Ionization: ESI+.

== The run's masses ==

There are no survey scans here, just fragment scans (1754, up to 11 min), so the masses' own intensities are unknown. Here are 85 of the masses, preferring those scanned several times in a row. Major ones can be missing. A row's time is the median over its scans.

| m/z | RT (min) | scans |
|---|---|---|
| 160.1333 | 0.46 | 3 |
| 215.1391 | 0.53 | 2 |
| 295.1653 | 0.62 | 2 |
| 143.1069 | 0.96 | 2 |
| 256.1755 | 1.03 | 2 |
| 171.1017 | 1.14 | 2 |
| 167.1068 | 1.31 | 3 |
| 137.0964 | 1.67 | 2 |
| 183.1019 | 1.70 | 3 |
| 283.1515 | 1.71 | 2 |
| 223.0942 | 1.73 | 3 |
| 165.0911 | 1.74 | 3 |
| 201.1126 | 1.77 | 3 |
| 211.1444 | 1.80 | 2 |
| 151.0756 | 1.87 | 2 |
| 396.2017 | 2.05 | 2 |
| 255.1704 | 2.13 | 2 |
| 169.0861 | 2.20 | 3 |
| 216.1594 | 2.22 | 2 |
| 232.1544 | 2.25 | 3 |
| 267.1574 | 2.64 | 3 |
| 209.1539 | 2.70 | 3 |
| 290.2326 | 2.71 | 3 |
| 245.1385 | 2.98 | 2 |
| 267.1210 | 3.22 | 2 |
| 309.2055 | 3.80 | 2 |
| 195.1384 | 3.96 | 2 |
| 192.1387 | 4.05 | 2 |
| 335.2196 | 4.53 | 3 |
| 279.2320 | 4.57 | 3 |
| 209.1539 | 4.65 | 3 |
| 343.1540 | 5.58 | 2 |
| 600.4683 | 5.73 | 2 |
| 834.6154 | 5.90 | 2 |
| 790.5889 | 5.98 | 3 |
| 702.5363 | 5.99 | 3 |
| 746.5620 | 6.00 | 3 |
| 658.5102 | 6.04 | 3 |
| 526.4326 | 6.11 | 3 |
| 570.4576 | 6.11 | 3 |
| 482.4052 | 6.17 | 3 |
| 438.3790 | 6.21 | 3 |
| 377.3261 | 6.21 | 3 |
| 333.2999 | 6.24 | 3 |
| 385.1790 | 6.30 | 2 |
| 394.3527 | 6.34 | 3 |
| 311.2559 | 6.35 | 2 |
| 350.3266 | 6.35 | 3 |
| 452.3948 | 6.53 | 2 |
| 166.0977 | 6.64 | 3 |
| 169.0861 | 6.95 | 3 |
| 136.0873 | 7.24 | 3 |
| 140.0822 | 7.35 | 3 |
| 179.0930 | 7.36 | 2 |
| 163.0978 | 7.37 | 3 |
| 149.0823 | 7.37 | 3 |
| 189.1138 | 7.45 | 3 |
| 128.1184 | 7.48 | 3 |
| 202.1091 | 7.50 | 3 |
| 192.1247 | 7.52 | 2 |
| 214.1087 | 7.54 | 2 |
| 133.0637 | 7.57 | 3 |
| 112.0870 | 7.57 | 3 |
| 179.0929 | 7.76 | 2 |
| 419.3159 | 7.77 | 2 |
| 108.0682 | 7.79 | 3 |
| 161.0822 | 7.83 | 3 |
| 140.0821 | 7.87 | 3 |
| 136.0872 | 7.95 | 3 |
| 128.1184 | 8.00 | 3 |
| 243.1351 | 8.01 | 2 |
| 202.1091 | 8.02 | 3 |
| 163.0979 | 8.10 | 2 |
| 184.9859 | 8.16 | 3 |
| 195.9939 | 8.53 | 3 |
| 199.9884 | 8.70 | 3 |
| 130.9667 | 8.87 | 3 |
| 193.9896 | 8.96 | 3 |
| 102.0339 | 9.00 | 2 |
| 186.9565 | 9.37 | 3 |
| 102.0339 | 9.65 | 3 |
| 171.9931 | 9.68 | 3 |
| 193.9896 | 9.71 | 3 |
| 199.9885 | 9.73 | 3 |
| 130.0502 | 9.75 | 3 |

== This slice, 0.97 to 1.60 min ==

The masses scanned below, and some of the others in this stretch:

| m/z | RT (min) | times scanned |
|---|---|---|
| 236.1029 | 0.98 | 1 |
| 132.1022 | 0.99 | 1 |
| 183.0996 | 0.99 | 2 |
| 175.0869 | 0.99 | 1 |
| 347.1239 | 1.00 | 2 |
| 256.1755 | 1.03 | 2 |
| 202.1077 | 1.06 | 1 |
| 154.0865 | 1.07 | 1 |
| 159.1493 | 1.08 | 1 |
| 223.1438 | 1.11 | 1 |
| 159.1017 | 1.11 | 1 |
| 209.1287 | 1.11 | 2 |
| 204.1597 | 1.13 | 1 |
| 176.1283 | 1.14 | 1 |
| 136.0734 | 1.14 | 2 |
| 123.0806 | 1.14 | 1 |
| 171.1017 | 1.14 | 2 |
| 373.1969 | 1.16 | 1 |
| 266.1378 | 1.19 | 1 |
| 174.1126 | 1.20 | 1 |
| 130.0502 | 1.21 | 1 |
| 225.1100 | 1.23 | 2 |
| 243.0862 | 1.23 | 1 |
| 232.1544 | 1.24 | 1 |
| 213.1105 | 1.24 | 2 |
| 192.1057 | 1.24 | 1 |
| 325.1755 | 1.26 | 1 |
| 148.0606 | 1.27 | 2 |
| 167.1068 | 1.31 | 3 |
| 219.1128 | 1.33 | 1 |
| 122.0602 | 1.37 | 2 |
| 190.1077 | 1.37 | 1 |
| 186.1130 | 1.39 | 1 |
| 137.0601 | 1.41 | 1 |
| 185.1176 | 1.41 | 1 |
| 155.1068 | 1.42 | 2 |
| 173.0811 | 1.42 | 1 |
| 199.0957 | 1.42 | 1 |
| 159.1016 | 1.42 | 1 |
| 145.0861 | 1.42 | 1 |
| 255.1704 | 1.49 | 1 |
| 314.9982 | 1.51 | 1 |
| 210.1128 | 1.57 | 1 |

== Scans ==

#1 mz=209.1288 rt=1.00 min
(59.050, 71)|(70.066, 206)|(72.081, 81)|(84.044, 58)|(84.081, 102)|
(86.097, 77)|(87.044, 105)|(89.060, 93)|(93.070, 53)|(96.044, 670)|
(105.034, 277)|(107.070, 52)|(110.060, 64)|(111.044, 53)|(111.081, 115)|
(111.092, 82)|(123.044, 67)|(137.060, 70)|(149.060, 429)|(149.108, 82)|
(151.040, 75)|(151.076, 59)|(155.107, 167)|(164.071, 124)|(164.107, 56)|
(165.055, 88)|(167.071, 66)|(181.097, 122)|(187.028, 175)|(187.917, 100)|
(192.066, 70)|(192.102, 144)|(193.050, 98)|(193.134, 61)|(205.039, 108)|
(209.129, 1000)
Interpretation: Ion formula probably C11H17N2O2+.
Annotated peaks: 59.050 C3H7O+ loss of C8H10N2O; 70.066 C4H8N+ loss of C7H9NO2; 72.081 C4H10N+ loss of C7H7NO2; 84.044 C4H6NO+ loss of C7H11NO; 84.081 C5H10N+ loss of C6H7NO2; 86.097 C5H12N+ loss of C6H5NO2; 87.044 C4H7O2+ loss of C7H10N2; 93.070 C7H9+ loss of C4H8N2O2; 96.044 C5H6NO+ loss of C6H11NO; 105.034 C7H5O+ loss of C4H12N2O; 110.060 C6H8NO+ loss of C5H9NO; 111.044 C6H7O2+ loss of C5H10N2; 111.081 C7H11O+ loss of C4H6N2O; 111.092 C6H11N2+ loss of C5H6O2; 123.044 C7H7O2+ loss of C4H10N2; 137.060 C8H9O2+ loss of C3H8N2; 149.060 C9H9O2+ loss of C2H8N2; 149.108 C9H13N2+ loss of C2H4O2; 151.076 C9H11O2+ loss of C2H6N2; 155.107 C9H15O2+ loss of C2H2N2; 164.071 C9H10NO2+ loss of C2H7N; 164.107 C10H14NO+ loss of CH3NO; 181.097 C9H13N2O2+ loss of C2H4; 192.102 C11H14NO2+ loss of NH3; 209.129 C11H17N2O2+ precursor

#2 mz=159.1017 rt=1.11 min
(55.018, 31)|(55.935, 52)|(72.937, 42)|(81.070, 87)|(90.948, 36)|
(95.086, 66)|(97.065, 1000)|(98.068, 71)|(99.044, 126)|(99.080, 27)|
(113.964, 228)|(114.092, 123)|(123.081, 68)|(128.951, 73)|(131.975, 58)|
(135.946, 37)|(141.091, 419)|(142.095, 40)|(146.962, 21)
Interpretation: C8H15O3+; most likely C8H14O3 as [M+H]+. No structure assigned.
Annotated peaks: 81.070 C6H9+ loss of C2H6O3; 95.086 C7H11+ loss of CH2O2 + H2O; 97.065 C6H9O+ loss of C2H6O2; 99.044 C5H7O2+ loss of C3H8O; 123.081 C8H11O+ loss of 2 H2O; 141.091 C8H13O2+ loss of H2O

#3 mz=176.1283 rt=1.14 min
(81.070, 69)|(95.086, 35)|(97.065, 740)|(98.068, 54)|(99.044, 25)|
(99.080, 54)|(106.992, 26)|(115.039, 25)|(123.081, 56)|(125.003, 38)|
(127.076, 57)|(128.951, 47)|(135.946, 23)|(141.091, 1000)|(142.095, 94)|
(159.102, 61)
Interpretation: Appears at about the same time as scan 2, and together they fit one molecule, C8H14O3, as [M+H]+ there and [M+NH4]+ here. So this ion is probably C8H18NO3+.
Ranked candidates for C8H14O3 [M+NH4]+: 5-ethyl-5-[(1R)-1-hydroxyethyl]oxolan-2-one, CCC1(C(C)O)CCC(=O)O1 (0.05); 4-ethyl-5-oxohexanoic acid, CCC(CCC(=O)O)C(C)=O (0.05); 6-(1-hydroxyethyl)-5-methyloxan-2-one, CC(O)C1OC(=O)CCC1C (0.04); not listed (0.86)
Annotated peaks: 81.070 C6H9+; 97.065 C6H9O+; 99.080 C6H11O+ loss of C2H7NO2; 123.081 C8H11O+ loss of 2 H2O + NH3; 127.076 C7H11O2+; 141.091 C8H13O2+ loss of H2O + NH3; 159.102 C8H15O3+ loss of NH3

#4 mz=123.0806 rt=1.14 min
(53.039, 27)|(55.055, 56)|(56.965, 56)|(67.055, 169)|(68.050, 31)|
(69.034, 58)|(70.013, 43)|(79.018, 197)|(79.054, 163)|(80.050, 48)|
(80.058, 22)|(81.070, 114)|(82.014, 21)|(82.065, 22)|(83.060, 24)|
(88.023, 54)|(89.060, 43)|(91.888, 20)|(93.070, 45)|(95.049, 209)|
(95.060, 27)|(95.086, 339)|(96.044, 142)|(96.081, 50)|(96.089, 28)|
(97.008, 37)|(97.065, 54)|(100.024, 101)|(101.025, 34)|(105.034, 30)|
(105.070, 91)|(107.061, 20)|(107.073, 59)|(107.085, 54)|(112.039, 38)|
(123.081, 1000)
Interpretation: The ion is C8H11O+. May be an in-source fragment.
Annotated peaks: 53.039 C4H5+ loss of C4H6O; 55.055 C4H7+ loss of C4H4O; 67.055 C5H7+ loss of C3H4O; 69.034 C4H5O+ loss of C4H6; 79.018 C5H3O+ loss of C3H8; 79.054 C6H7+ loss of C2H4O; 81.070 C6H9+ loss of C2H2O; 93.070 C7H9+ loss of CH2O; 95.049 C6H7O+ loss of C2H4; 95.086 C7H11+ loss of CO; 97.065 C6H9O+ loss of C2H2; 105.070 C8H9+ loss of H2O; 123.081 C8H11O+ precursor

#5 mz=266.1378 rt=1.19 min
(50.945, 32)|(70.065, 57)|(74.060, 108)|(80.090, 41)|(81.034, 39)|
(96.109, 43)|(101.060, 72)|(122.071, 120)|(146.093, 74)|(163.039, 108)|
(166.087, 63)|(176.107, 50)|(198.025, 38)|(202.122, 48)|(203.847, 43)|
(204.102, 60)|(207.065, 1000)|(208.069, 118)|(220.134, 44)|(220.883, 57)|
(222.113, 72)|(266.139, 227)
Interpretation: C14H20NO4+; most likely C14H20NO4 as [M]+. No structure assigned.
Ranked candidates for C14H20NO4 [M]+: Caffeoylcholine, C[N+](C)(C)CCOC(=O)C=Cc1ccc(O)c(O)c1 (0.31); not listed (0.69)
Annotated peaks: 70.065 C4H8N+ loss of C10H12O4; 74.060 C3H8NO+ loss of C11H12O3; 101.060 C5H9O2+ loss of C9H11NO2; 163.039 C9H7O3+ loss of C5H13NO; 166.087 C9H12NO2+ loss of C5H8O2; 176.107 C11H14NO+ loss of C3H6O3; 202.122 C13H16NO+ loss of CH2O2 + H2O; 204.102 C12H14NO2+ loss of C2H6O2; 207.065 C11H11O4+ loss of C3H9N; 220.134 C13H18NO2+ loss of CH2O2; 222.113 C12H16NO3+ loss of C2H4O; 266.139 C14H20NO4+ precursor

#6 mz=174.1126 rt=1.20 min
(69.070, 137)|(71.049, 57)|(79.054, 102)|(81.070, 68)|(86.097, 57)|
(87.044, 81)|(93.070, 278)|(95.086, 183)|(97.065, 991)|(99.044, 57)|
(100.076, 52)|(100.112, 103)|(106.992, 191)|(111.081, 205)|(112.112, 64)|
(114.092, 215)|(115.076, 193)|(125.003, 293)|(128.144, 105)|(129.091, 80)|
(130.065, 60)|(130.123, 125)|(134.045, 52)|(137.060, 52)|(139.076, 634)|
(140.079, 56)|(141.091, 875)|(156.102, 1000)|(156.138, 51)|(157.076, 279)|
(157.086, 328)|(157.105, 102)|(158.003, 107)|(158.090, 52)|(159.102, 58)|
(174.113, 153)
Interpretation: The ion is C8H16NO3+.
Annotated peaks: 69.070 C5H9+ loss of C3H7NO3; 71.049 C4H7O+ loss of C4H9NO2; 79.054 C6H7+; 81.070 C6H9+ loss of C2H7NO3; 86.097 C5H12N+ loss of C3H4O3; 87.044 C4H7O2+ loss of C4H9NO; 93.070 C7H9+; 95.086 C7H11+ loss of CH5NO3; 97.065 C6H9O+ loss of C2H7NO2; 99.044 C5H7O2+ loss of C3H9NO; 100.076 C5H10NO+ loss of C3H6O2; 100.112 C6H14N+ loss of C2H2O3; 111.081 C7H11O+ loss of CH5NO2; 112.112 C7H14N+ loss of CH2O3; 114.092 C6H12NO+ loss of C2H4O2; 115.076 C6H11O2+ loss of C2H5NO; 129.091 C7H13O2+ loss of CH3NO; 130.123 C7H16NO+ loss of CO2; 139.076 C8H11O2+ loss of H2O + NH3; 156.102 C8H14NO2+ loss of H2O; 157.086 C8H13O3+ loss of NH3; 174.113 C8H16NO3+ precursor

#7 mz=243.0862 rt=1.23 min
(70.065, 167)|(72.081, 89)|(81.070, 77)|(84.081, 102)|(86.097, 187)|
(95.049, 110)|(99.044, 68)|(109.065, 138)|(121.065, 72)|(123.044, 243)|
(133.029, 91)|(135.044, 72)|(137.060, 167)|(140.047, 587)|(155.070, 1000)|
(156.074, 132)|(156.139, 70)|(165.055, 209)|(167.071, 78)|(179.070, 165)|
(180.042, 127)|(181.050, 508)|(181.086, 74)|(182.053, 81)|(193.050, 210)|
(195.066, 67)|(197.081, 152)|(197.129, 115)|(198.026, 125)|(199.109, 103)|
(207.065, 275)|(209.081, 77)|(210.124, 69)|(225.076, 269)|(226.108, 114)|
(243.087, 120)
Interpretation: Formula only (level 4): C11H14O6, [M+H]+.
Annotated peaks: 81.070 C6H9+ loss of C5H6O6; 95.049 C6H7O+ loss of C5H8O5; 99.044 C5H7O2+ loss of C6H8O4; 109.065 C7H9O+ loss of C4H6O5; 121.065 C8H9O+ loss of C3H6O5; 123.044 C7H7O2+ loss of C4H8O4; 133.029 C8H5O2+; 135.044 C8H7O2+ loss of C3H8O4; 137.060 C8H9O2+ loss of C3H6O4; 140.047 C7H8O3+•; 155.070 C8H11O3+ loss of C3H4O3; 165.055 C9H9O3+ loss of C2H6O3; 167.071 C9H11O3+ loss of C2H4O3; 179.070 C10H11O3+ loss of CH2O2 + H2O; 180.042 C9H8O4+•; 181.050 C9H9O4+ loss of C2H6O2; 181.086 C10H13O3+ loss of CH2O3; 193.050 C10H9O4+; 195.066 C10H11O4+ loss of CH4O2; 197.081 C10H13O4+ loss of CH2O2; 207.065 C11H11O4+ loss of 2 H2O; 225.076 C11H13O5+ loss of H2O; 243.087 C11H15O6+ precursor

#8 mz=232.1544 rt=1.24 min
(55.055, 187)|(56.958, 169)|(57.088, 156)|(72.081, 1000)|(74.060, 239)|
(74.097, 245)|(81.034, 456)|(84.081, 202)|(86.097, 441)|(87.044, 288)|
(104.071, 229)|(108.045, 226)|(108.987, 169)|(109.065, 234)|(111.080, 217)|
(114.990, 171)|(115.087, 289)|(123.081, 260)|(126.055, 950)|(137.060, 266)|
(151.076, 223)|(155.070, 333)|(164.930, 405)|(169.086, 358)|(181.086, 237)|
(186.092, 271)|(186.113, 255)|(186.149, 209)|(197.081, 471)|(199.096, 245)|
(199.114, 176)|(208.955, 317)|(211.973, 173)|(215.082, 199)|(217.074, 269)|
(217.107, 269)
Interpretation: The ion is C11H22NO4+.
Annotated peaks: 55.055 C4H7+ loss of C7H15NO4; 72.081 C4H10N+ loss of C7H12O4; 74.060 C3H8NO+ loss of C8H14O3; 74.097 C4H12N+ loss of C7H10O4; 81.034 C5H5O+; 84.081 C5H10N+ loss of C6H12O4; 86.097 C5H12N+ loss of C6H10O4; 87.044 C4H7O2+ loss of C7H15NO2; 104.071 C4H10NO2+ loss of C7H12O2; 108.045 C6H6NO+; 109.065 C7H9O+; 111.080 C7H11O+ loss of C4H11NO3; 123.081 C8H11O+; 126.055 C6H8NO2+; 137.060 C8H9O2+; 151.076 C9H11O2+; 155.070 C8H11O3+; 169.086 C9H13O3+; 186.113 C9H16NO3+ loss of C2H6O; 186.149 C10H20NO2+ loss of CH2O2

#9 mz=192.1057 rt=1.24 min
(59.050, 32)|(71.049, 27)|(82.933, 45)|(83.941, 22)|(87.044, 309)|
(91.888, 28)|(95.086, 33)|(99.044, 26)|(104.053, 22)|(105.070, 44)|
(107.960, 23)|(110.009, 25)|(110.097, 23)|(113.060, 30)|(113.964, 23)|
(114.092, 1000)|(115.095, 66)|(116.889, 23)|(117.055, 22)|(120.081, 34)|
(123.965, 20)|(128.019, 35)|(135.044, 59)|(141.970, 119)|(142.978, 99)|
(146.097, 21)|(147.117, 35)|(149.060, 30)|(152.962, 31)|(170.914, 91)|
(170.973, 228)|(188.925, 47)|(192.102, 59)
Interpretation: Fragments with one fitting formula: 114.092 C6H12NO+, 87.044 C4H7O2+. Candidate ion formulas, none certain: C8H18NO2S+ 0.29.

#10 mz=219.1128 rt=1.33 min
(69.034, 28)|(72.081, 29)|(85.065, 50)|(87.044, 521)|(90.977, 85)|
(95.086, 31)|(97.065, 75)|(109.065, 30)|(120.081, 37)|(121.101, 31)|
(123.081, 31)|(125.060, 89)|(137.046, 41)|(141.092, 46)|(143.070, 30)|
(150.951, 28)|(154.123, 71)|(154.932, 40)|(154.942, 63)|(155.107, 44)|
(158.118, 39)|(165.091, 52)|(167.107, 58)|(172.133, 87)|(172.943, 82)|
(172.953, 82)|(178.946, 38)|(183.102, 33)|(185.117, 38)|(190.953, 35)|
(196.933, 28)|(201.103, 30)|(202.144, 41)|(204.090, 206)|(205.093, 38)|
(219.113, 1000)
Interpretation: C12H15N2O2+; most likely C12H14N2O2 as [M+H]+. No structure assigned.
Annotated peaks: 69.034 C4H5O+ loss of C8H10N2O; 72.081 C4H10N+ loss of C8H5NO2; 85.065 C5H9O+ loss of C7H6N2O; 87.044 C4H7O2+ loss of C8H8N2; 95.086 C7H11+ loss of C5H4N2O2; 97.065 C6H9O+ loss of C6H6N2O; 109.065 C7H9O+ loss of C5H6N2O; 120.081 C8H10N+ loss of C4H5NO2; 121.101 C9H13+ loss of C3H2N2O2; 123.081 C8H11O+ loss of C4H4N2O; 125.060 C7H9O2+ loss of C5H6N2; 141.092 C8H13O2+ loss of C4H2N2; 165.091 C10H13O2+ loss of C2H2N2; 201.103 C12H13N2O+ loss of H2O; 204.090 C11H12N2O2+•; 219.113 C12H15N2O2+ precursor

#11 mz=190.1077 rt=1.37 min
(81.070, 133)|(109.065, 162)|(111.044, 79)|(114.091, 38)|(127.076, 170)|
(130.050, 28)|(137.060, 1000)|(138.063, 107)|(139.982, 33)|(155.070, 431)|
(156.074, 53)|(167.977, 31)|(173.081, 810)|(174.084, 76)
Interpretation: The ion is C8H16NO4+.
Annotated peaks: 81.070 C6H9+ loss of C2H7NO4; 109.065 C7H9O+; 111.044 C6H7O2+; 127.076 C7H11O2+ loss of CH5NO2; 137.060 C8H9O2+ loss of 2 H2O + NH3; 155.070 C8H11O3+ loss of H2O + NH3; 173.081 C8H13O4+ loss of NH3

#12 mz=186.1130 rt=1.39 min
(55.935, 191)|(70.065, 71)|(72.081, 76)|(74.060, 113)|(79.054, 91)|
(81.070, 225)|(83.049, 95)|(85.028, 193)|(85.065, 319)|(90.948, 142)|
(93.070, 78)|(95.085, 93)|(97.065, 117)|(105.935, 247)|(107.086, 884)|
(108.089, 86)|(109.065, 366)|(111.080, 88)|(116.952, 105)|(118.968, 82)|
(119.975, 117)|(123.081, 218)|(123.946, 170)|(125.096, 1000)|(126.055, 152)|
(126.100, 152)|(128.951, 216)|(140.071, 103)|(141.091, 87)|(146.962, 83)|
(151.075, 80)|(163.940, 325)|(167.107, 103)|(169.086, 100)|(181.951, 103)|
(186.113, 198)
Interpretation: The ion is C9H16NO3+.
Annotated peaks: 70.065 C4H8N+ loss of C5H8O3; 72.081 C4H10N+ loss of C5H6O3; 74.060 C3H8NO+ loss of C6H8O2; 79.054 C6H7+ loss of C3H9NO3; 81.070 C6H9+ loss of C3H7NO3; 83.049 C5H7O+ loss of C4H9NO2; 85.028 C4H5O2+ loss of C5H11NO; 85.065 C5H9O+ loss of C4H7NO2; 93.070 C7H9+ loss of C2H7NO3; 95.085 C7H11+ loss of C2H5NO3; 97.065 C6H9O+ loss of C3H7NO2; 107.086 C8H11+ loss of CH5NO3; 109.065 C7H9O+ loss of C2H7NO2; 111.080 C7H11O+ loss of C2H5NO2; 123.081 C8H11O+ loss of CH5NO2; 125.096 C8H13O+ loss of CH3NO2; 126.055 C6H8NO2+ loss of C3H8O; 140.071 C7H10NO2+ loss of C2H6O; 141.091 C8H13O2+ loss of CH3NO; 151.075 C9H11O2+ loss of H2O + NH3; 169.086 C9H13O3+ loss of NH3; 186.113 C9H16NO3+ precursor

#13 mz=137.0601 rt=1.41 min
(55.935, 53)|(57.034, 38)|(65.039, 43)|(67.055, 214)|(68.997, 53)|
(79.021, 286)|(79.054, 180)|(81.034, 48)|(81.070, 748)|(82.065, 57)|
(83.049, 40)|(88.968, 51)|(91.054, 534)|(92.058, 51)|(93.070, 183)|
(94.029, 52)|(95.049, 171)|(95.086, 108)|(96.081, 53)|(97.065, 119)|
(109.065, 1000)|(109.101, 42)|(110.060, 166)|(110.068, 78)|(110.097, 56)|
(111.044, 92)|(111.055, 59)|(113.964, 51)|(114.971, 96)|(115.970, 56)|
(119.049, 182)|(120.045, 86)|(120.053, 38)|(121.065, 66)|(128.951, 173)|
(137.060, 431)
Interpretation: The ion is C8H9O2+.
Annotated peaks: 65.039 C5H5+ loss of C3H4O2; 67.055 C5H7+ loss of C3H2O2; 68.997 C3HO2+ loss of C5H8; 79.054 C6H7+ loss of C2H2O2; 81.034 C5H5O+ loss of C3H4O; 81.070 C6H9+ loss of C2O2; 91.054 C7H7+ loss of CH2O2; 93.070 C7H9+ loss of CO2; 95.049 C6H7O+ loss of C2H2O; 109.065 C7H9O+ loss of CO; 111.044 C6H7O2+ loss of C2H2; 119.049 C8H7O+ loss of H2O; 137.060 C8H9O2+ precursor

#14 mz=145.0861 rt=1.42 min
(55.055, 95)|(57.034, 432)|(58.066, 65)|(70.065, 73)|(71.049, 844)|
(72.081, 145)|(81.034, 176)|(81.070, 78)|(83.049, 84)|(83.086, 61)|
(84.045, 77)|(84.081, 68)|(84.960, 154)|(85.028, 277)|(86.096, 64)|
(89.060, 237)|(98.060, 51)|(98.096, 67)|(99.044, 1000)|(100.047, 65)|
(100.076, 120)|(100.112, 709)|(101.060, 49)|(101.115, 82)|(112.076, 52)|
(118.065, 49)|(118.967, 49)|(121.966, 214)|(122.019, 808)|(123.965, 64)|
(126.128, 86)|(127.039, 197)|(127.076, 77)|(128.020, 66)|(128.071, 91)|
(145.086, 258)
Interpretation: C7H13O3+; most likely C7H12O3 as [M+H]+. No structure assigned.
Annotated peaks: 55.055 C4H7+ loss of C3H6O3; 57.034 C3H5O+ loss of C4H8O2; 71.049 C4H7O+ loss of C3H6O2; 81.034 C5H5O+; 81.070 C6H9+ loss of CH2O2 + H2O; 83.049 C5H7O+ loss of C2H6O2; 83.086 C6H11+ loss of CH2O3; 85.028 C4H5O2+ loss of C3H8O; 89.060 C4H9O2+ loss of C3H4O; 99.044 C5H7O2+ loss of C2H6O; 101.060 C5H9O2+ loss of C2H4O; 127.076 C7H11O2+ loss of H2O; 145.086 C7H13O3+ precursor

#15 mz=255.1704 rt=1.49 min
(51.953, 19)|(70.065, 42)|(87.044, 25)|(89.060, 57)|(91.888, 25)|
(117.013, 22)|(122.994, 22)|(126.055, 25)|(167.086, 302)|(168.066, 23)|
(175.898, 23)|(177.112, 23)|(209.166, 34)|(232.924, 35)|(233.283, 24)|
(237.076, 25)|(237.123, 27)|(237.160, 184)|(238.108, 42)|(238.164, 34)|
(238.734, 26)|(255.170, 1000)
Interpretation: Ion formula probably C13H23N2O3+.

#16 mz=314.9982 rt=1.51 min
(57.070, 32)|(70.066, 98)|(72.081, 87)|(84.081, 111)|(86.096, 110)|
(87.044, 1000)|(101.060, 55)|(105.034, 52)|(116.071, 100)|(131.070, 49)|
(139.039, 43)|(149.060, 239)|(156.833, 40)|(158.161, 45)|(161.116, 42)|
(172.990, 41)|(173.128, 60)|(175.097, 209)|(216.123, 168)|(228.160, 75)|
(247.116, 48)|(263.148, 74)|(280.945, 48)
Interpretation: Fragments with one fitting formula: 101.060 C5H9O2+, 87.044 C4H7O2+, 86.096 C5H12N+, 84.081 C5H10N+, 72.081 C4H10N+, 70.066 C4H8N+.

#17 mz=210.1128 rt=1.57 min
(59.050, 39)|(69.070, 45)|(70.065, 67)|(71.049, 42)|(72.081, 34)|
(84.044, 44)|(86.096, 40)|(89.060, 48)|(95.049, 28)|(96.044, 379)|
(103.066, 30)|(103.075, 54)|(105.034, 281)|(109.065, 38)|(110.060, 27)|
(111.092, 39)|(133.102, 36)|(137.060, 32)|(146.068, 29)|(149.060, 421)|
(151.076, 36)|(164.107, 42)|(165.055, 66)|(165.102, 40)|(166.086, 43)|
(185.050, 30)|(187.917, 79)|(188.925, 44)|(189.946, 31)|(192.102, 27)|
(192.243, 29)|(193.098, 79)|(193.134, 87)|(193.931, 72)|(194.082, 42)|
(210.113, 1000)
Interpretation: The ion is C11H16NO3+.
Annotated peaks: 59.050 C3H7O+ loss of C8H9NO2; 69.070 C5H9+ loss of C6H7NO3; 70.065 C4H8N+ loss of C7H8O3; 71.049 C4H7O+ loss of C7H9NO2; 72.081 C4H10N+ loss of C7H6O3; 84.044 C4H6NO+ loss of C7H10O2; 86.096 C5H12N+ loss of C6H4O3; 95.049 C6H7O+ loss of C5H9NO2; 96.044 C5H6NO+ loss of C6H10O2; 103.075 C5H11O2+ loss of C6H5NO; 105.034 C7H5O+ loss of C4H11NO2; 109.065 C7H9O+ loss of C4H7NO2; 110.060 C6H8NO+ loss of C5H8O2; 133.102 C10H13+ loss of CH3NO3; 137.060 C8H9O2+ loss of C3H7NO; 149.060 C9H9O2+ loss of C2H7NO; 151.076 C9H11O2+ loss of C2H5NO; 164.107 C10H14NO+ loss of CH2O2; 165.055 C9H9O3+ loss of C2H7N; 166.086 C9H12NO2+ loss of C2H4O; 192.102 C11H14NO2+ loss of H2O; 194.082 C10H12NO3+ loss of CH4; 210.113 C11H16NO3+ precursor

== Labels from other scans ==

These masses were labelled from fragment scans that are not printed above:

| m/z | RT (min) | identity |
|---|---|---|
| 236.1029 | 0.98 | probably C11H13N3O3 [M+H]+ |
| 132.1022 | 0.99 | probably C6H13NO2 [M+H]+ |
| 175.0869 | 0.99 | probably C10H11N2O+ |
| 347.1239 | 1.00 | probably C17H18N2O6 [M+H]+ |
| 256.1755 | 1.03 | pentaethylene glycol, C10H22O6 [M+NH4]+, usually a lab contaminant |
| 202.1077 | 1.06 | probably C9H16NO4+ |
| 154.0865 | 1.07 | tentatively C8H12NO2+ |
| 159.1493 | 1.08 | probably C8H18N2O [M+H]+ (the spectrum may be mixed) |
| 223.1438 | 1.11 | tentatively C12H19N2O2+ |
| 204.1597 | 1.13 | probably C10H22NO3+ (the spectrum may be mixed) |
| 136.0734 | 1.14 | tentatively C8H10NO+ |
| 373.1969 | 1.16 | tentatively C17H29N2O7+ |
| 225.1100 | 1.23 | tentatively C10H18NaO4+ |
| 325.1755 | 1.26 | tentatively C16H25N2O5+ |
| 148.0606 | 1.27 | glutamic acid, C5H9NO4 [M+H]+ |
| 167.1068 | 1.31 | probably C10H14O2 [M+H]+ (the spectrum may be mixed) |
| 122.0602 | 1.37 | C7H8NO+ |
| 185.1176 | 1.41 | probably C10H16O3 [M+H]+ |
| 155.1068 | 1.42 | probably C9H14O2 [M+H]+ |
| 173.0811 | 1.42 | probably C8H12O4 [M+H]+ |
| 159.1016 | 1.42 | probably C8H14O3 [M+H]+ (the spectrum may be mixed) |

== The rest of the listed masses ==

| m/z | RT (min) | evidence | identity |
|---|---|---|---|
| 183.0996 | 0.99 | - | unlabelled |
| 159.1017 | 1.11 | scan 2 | probably C8H14O3 [M+H]+ |
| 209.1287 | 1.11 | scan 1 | tentatively C11H17N2O2+ |
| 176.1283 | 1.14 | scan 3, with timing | probably [M+NH4]+ of the molecule that gives 159.1017 (C8H14O3) |
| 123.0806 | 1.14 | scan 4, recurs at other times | C8H11O+ (perhaps background, or a peak's tail) |
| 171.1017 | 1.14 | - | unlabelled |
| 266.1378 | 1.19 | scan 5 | probably C14H20NO4 [M]+ |
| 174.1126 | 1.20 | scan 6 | C8H16NO3+ |
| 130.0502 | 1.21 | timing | probably [M+H-H2O]+ of the molecule that gives 148.0606 (glutamic acid) |
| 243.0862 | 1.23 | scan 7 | probably C11H14O6 [M+H]+ |
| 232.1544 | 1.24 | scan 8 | C11H22NO4+ |
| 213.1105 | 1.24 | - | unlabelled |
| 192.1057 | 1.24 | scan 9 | unlabelled |
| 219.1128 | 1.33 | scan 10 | probably C12H14N2O2 [M+H]+ |
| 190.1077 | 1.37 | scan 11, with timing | probably [M+NH4]+ of the molecule that gives 173.0811 (C8H12O4) |
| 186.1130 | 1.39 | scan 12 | C9H16NO3+ |
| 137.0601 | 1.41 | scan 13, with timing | probably [M+H-2H2O]+ of the molecule that gives 173.0811 (C8H12O4) |
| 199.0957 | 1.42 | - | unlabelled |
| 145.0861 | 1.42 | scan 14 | probably C7H12O3 [M+H]+ |
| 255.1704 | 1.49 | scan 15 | tentatively C13H23N2O3+ |
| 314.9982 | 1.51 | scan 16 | unlabelled |
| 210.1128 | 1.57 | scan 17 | C11H16NO3+ |

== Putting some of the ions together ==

- At 1.11 min, 2 masses probably come from one molecule, C8H14O3: 159.1017 [M+H]+ and 176.1283 [M+NH4]+.
- At 1.27 min, 2 masses probably come from one molecule, glutamic acid (C5H9NO4): 148.0606 [M+H]+ and 130.0502 [M+H-H2O]+.
- At 1.42 min, 3 masses probably come from one molecule, C8H12O4: 173.0811 [M+H]+, 190.1077 [M+NH4]+ and 137.0601 [M+H-2H2O]+.